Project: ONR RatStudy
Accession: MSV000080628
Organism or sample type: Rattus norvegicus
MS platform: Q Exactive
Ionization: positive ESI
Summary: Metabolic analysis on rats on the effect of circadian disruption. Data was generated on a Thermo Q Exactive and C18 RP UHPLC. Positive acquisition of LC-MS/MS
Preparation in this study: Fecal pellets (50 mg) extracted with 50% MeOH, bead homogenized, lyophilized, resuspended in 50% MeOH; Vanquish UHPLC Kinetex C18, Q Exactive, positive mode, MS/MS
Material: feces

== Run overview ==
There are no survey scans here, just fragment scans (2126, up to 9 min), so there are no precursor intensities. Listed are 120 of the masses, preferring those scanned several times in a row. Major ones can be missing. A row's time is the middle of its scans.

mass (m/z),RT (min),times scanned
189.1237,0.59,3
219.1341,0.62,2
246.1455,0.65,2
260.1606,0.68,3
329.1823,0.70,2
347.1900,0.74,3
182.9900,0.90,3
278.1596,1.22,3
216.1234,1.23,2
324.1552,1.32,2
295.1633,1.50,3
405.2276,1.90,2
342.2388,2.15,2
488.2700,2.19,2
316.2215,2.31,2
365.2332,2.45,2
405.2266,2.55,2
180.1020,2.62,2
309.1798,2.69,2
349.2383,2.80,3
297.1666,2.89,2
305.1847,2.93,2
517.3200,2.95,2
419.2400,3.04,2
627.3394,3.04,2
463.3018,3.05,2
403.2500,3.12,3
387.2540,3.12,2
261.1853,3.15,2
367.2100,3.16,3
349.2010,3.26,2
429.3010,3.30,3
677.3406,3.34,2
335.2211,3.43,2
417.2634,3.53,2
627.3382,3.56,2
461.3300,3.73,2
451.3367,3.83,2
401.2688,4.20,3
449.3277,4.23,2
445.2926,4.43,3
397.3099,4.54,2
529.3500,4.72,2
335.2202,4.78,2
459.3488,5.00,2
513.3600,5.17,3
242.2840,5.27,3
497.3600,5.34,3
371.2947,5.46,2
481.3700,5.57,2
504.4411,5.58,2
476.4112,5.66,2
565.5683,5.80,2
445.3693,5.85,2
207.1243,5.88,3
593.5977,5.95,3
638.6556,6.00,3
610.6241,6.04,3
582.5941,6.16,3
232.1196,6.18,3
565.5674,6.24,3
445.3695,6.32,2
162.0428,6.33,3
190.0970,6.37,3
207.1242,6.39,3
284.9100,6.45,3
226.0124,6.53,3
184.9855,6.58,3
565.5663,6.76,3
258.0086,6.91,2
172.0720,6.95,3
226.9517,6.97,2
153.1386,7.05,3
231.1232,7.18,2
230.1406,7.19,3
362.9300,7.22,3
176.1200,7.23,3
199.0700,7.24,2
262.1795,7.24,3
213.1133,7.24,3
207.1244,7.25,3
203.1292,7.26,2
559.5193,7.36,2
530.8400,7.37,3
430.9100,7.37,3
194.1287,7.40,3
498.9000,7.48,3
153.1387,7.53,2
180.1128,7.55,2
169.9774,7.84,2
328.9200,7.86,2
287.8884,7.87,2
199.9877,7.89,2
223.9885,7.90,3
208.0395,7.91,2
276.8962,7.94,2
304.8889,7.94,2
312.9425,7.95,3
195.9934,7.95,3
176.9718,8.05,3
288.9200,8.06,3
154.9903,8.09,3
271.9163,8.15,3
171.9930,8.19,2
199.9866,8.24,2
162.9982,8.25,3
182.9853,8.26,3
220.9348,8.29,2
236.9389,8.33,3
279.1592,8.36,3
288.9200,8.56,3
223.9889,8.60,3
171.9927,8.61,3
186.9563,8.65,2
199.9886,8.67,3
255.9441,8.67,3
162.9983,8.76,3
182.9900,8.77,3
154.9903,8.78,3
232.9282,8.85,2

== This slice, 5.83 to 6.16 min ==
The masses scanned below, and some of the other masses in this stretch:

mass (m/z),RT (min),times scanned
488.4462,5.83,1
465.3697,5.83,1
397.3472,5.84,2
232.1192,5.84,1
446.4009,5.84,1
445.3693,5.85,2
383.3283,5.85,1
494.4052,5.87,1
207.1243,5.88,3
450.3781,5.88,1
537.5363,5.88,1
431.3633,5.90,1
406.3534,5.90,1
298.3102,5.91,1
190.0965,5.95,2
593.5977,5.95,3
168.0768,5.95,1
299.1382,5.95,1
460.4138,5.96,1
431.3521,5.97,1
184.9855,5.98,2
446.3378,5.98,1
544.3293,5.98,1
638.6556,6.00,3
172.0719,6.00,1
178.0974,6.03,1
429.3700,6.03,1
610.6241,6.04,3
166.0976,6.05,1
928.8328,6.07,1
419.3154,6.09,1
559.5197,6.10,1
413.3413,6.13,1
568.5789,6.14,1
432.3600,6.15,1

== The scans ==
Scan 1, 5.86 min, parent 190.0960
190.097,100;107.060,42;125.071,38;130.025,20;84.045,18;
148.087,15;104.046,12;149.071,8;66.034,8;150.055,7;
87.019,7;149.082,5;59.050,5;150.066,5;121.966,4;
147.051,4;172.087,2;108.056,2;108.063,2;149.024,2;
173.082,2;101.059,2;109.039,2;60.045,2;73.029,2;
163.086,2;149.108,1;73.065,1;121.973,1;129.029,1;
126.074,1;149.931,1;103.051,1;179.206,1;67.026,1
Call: Low-mass fragments fit 107.060 C6H7N2+, 84.045 C4H6NO+, 66.034 C4H4N+, 59.050 C3H7O+. Commonly read as 84.045 (glutamate or glutamine fragment), though other structures fit.

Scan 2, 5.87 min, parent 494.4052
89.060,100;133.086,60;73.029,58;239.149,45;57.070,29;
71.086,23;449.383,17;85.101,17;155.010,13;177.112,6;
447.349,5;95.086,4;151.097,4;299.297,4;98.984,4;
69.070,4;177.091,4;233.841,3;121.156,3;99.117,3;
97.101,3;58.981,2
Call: C26H56NO7+; most likely C26H52O7 as [M+NH4]+. No structure assigned. (p = 0.91). Class: Carboxylic acids and derivatives.
Peaks:
57.070 C4H9+
71.086 C5H11+
73.029 C3H5O2+
85.101 C6H13+
95.086 C7H11+
239.149 C10H23O6+
449.383 C25H53O6+ loss of CH3NO
Chance of each structure for C26H52O7 [M+NH4]+:
CCCCCCCCCCCCCCCOCCOCCOCCOCCOCCOC=O (in silico): 9%
CCCCCCCCCCCCCCCC(=O)OCCOCCOCCOCCOCCO: 5%
none of these: 86%

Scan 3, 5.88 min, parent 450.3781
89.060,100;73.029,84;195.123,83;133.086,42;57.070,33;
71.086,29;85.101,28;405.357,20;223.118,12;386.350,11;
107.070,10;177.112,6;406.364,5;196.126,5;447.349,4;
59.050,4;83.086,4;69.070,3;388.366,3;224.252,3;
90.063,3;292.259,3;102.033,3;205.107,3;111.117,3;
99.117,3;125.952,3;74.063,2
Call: C24H52NO6+; most likely C24H48O6 as [M+NH4]+. No structure assigned. (p = 0.98). Class: Carboxylic acids and derivatives.
Peaks:
57.070 C4H9+
59.050 C3H7O+
71.086 C5H11+
73.029 C3H5O2+
85.101 C6H13+
107.070 C4H11O3+
195.123 C8H19O5+
223.118 C9H19O6+
405.357 C23H49O5+ loss of CH3NO
Chance of each structure for C24H48O6 [M+NH4]+:
CCCCCCCCCCCCCCCOCCOCCOCCOCCOC=O (in silico): 20%
none of these: 80%

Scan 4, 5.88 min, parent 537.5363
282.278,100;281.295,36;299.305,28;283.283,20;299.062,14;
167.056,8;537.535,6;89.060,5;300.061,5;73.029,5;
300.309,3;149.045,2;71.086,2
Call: Tentatively N-[2-(hexadecanoylamino)ethyl]hexadecanamide, CCCCCCCCCCCCCCCC(=O)NCCNC(=O)CCCCCCCCCCCCCCC or a related isomer (C34H68N2O2, [M+H]+). (p = 0.66). Class: Fatty Acyls.
Peaks:
73.029 C3H5O2+
281.295 C18H37N2+
282.278 C18H36NO+
299.305 C18H39N2O+
537.535 C34H69N2O2+ precursor

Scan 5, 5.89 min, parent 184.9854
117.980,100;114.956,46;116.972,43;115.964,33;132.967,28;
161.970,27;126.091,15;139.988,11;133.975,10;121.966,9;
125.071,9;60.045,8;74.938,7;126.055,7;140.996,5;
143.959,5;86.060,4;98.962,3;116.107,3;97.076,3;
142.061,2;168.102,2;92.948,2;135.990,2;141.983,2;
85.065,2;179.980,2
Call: Reads as inorganic or metal-containing ion. (p = 0.80)

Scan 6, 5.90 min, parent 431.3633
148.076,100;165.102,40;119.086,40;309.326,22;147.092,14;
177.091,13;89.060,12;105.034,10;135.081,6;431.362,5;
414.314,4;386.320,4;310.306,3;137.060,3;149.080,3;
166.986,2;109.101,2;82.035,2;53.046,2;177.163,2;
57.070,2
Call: C27H47N2O2+; most likely C27H46N2O2 as [M+H]+. No structure assigned. (p = 0.99).
Peaks:
105.034 C7H5O+
119.086 C9H11+
135.081 C9H11O+
147.092 C9H11N2+
148.076 C9H10NO+
165.102 C9H13N2O+
177.091 C11H13O2+
309.326 C20H41N2+ loss of C7H6O2
431.362 C27H47N2O2+ precursor
Chance of each structure for C27H46N2O2 [M+H]+:
CCCCCCCCCCCCCCCCCC(=O)NCCNC(=O)c1ccccc1 (in silico): 22%
none of these: 78%

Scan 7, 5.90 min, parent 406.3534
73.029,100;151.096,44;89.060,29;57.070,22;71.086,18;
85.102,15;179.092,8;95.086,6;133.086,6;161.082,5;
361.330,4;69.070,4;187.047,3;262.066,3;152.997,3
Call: C22H48NO5+; most likely C22H44O5 as [M+NH4]+. No structure assigned. (p = 0.92).
Peaks:
57.070 C4H9+
71.086 C5H11+
73.029 C3H5O2+
85.102 C6H13+
95.086 C7H11+
151.096 C6H15O4+
161.082 C7H13O4+
179.092 C7H15O5+
Chance of each structure for C22H44O5 [M+NH4]+:
CCCCCCCCCCCCCCCOCCOCCOCCOC=O (in silico): 16%
none of these: 84%

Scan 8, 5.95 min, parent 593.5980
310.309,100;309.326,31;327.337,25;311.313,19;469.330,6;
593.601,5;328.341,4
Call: Likely CCCCCCCCCCCCCCCCCC(=O)NCCNC(=O)CCCCCCCCCCCCCCCCC or a close isomer (C38H76N2O2, [M+H]+). (p = 0.75). Class: Fatty Acyls.
Peaks:
309.326 C20H41N2+
310.309 C20H40NO+
327.337 C20H43N2O+
593.601 C38H77N2O2+ precursor

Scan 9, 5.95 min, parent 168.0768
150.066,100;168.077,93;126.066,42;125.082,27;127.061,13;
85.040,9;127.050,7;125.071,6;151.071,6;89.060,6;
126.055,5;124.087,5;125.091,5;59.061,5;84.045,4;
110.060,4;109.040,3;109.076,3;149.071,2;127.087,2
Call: C7H10N3O2+; most likely C7H9N3O2 as [M+H]+. No structure assigned. (p = 0.96).
Peaks:
59.061 C2H7N2+ loss of C5H3NO2
85.040 C3H5N2O+ loss of C4H5NO
124.087 C6H10N3+ loss of CO2
125.071 C6H9N2O+ loss of HNCO
126.055 C6H8NO2+ loss of CH2N2
126.066 C5H8N3O+ loss of C2H2O
127.050 C5H7N2O2+ loss of C2H3N
150.066 C7H8N3O+ loss of H2O
168.077 C7H10N3O2+ precursor
Chance of each structure for C7H9N3O2 [M+H]+:
N-(6-methoxypyrimidin-4-yl)acetamide, COc1cc(NC(C)=O)ncn1: 6%
CC(=O)c1c(N)nc(C)[nH]c1=O (in silico): 4%
N-(2-methyl-6-oxo-1H-pyrimidin-4-yl)acetamide, CC(=O)Nc1cc(=O)[nH]c(C)n1 (in silico): 3%
none of these: 87%

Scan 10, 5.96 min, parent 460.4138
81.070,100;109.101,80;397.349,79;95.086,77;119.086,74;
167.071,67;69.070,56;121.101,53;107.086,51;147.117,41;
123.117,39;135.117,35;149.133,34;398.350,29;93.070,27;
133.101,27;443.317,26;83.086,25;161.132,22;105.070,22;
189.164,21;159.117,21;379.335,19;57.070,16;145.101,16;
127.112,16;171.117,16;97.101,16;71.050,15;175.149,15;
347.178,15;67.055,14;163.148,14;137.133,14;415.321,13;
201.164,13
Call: C30H54NO2+; most likely C30H50O2 as [M+NH4]+. No structure assigned. (p = 0.92).
Peaks:
57.070 C4H9+
67.055 C5H7+
69.070 C5H9+
71.050 C4H7O+
81.070 C6H9+
83.086 C6H11+
93.070 C7H9+
95.086 C7H11+
97.101 C7H13+
105.070 C8H9+
107.086 C8H11+
109.101 C8H13+
119.086 C9H11+
121.101 C9H13+
123.117 C9H15+
127.112 C8H15O+
133.101 C10H13+
135.117 C10H15+
137.133 C10H17+
145.101 C11H13+
147.117 C11H15+
149.133 C11H17+
159.117 C12H15+
161.132 C12H17+
163.148 C12H19+
171.117 C13H15+
175.149 C13H19+
189.164 C14H21+
201.164 C15H21+
379.335 C28H43+
397.349 C28H45O+
Chance of each structure for C30H50O2 [M+NH4]+:
diepoxysqualene, CC(=CCCC=C(C)CCC=C(C)CCC1OC1(C)C)CCC=C(C)CCC1OC1(C)C: 20%
CC(=CCCC=C(C)CCC1OC1(C)C)CCC=C(C)CCC=C(C)CCC1OC1(C)C: 3%
none of these: 77%

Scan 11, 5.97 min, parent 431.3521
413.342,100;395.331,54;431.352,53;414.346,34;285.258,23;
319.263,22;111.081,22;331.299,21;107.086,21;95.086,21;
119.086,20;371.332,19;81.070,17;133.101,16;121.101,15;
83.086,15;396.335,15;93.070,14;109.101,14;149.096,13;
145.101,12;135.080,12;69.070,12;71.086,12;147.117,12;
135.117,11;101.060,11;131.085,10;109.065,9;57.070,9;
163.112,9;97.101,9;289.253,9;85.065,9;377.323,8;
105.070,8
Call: Ion formula C28H47O3+; adduct and structure open. (p = 1.00). Class: Steroids and steroid derivatives.
Peaks:
57.070 C4H9+
69.070 C5H9+
71.086 C5H11+
81.070 C6H9+
83.086 C6H11+
85.065 C5H9O+
93.070 C7H9+
95.086 C7H11+
97.101 C7H13+
101.060 C5H9O2+
105.070 C8H9+
107.086 C8H11+
109.065 C7H9O+
109.101 C8H13+
111.081 C7H11O+
119.086 C9H11+
121.101 C9H13+
131.085 C10H11+
133.101 C10H13+
135.080 C9H11O+
135.117 C10H15+
145.101 C11H13+
147.117 C11H15+
149.096 C10H13O+
163.112 C11H15O+
285.258 C21H33+ loss of C7H14O3
289.253 C20H33O+ loss of C8H14O2
319.263 C21H35O2+ loss of C7H12O
331.299 C23H39O+ loss of C5H8O2
371.332 C26H43O+ loss of C2H4O2
377.323 C28H41+ loss of 3 H2O
395.331 C28H43O+ loss of 2 H2O
413.342 C28H45O2+ loss of H2O
431.352 C28H47O3+ precursor

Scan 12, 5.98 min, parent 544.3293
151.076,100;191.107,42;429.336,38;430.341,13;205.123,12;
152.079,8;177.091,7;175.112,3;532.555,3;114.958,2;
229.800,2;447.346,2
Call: C28H50NO7S+; most likely C28H46O7S as [M+NH4]+. No structure assigned. (p = 0.98).
Peaks:
151.076 C9H11O2+
177.091 C11H13O2+
191.107 C12H15O2+
205.123 C13H17O2+
Chance of each structure for C28H46O7S [M+NH4]+:
Cc1c(OS(=O)(=O)O)cc2c(c1C)OC(C)(CCCC(C)CCCC(C)CCCC(C)C(=O)O)CC2 (in silico): 20%
Cc1c(OS(=O)(=O)O)cc2c(c1C)OC(C)(CCCCC(C)CCC(C)CCCC(C)C(=O)O)CC2: 3%
none of these: 77%

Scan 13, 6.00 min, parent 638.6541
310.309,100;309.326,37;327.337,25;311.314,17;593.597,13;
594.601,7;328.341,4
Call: Precursor loses C2H7N to 593.597. Candidate ion formulas, none certain: C40H84N3O2+, score 0.22.

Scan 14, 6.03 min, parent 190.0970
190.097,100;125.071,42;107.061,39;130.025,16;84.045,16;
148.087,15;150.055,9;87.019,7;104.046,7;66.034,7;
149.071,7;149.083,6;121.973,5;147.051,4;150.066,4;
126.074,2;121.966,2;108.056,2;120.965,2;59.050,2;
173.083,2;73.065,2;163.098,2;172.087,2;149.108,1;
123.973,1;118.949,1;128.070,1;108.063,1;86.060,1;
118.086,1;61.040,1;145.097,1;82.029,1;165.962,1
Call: C10H12N3O+; most likely C10H11N3O as [M+H]+. No structure assigned. A better scan would help confirm this. (p = 0.80).
Peaks:
66.034 C4H4N+ loss of C6H8N2O
84.045 C4H6NO+ loss of C6H6N2
107.061 C6H7N2+ loss of C4H5NO
108.056 C5H6N3+ loss of C5H6O
125.071 C6H9N2O+ loss of C4H3N
148.087 C8H10N3+ loss of C2H2O
149.071 C8H9N2O+ loss of C2H3N
149.083 C9H11NO+•
150.066 C7H8N3O+ loss of C3H4
190.097 C10H12N3O+ precursor
Chance of each structure for C10H11N3O [M+H]+:
Cc1cc(C)n2c(=O)cc(C)nc2n1 (in silico): 16%
none of these: 84%

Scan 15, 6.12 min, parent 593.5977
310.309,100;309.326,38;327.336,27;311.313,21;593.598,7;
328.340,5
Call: Likely CCCCCCCCCCCCCCCCCC(=O)NCCNC(=O)CCCCCCCCCCCCCCCCC or a close isomer (C38H76N2O2, [M+H]+). (p = 0.75). Class: Fatty Acyls.
Peaks:
309.326 C20H41N2+
310.309 C20H40NO+
327.336 C20H43N2O+
593.598 C38H77N2O2+ precursor

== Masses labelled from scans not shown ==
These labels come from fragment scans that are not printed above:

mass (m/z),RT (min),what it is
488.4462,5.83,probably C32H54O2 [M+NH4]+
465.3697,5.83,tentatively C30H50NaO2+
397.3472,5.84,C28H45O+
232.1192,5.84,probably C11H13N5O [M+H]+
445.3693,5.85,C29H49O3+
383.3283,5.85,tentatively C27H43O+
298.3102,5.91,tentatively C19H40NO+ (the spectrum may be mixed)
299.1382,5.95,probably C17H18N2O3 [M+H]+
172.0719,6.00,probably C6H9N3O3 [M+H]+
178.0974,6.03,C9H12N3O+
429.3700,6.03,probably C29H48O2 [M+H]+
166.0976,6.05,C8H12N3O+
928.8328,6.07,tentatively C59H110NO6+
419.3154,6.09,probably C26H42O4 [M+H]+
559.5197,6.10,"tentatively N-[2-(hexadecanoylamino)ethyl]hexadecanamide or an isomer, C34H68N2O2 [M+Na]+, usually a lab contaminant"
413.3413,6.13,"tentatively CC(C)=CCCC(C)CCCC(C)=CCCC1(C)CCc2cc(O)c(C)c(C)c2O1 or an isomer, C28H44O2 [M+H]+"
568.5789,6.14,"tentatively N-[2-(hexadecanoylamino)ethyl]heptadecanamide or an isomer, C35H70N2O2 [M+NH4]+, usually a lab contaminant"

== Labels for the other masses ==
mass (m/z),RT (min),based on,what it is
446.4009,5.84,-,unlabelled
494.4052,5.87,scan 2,probably C26H52O7 [M+NH4]+
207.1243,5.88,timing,probably [M+NH4]+ of the molecule that gives 190.0965 (C10H11N3O)
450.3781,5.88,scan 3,probably C24H48O6 [M+NH4]+
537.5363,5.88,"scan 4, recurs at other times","tentatively N-[2-(hexadecanoylamino)ethyl]hexadecanamide or an isomer, C34H68N2O2 [M+H]+, usually a lab contaminant (perhaps background, or a peak's tail)"
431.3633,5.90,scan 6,probably C27H46N2O2 [M+H]+
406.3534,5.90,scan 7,probably C22H44O5 [M+NH4]+
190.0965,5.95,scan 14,probably C10H11N3O [M+H]+
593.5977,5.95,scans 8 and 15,"likely CCCCCCCCCCCCCCCCCC(=O)NCCNC(=O)CCCCCCCCCCCCCCCCC or an isomer, C38H76N2O2 [M+H]+, usually a lab contaminant"
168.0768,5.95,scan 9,probably C7H9N3O2 [M+H]+
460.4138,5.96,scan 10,probably C30H50O2 [M+NH4]+
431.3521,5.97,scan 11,C28H47O3+
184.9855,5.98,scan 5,probably an inorganic or metal-containing ion
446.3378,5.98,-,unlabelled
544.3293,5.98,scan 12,probably C28H46O7S [M+NH4]+
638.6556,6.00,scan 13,unlabelled
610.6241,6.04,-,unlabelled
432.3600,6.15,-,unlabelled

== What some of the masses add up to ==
- At 5.95 min, 2 masses probably come from one molecule, C10H11N3O: 190.0965 [M+H]+ and 207.1243 [M+NH4]+.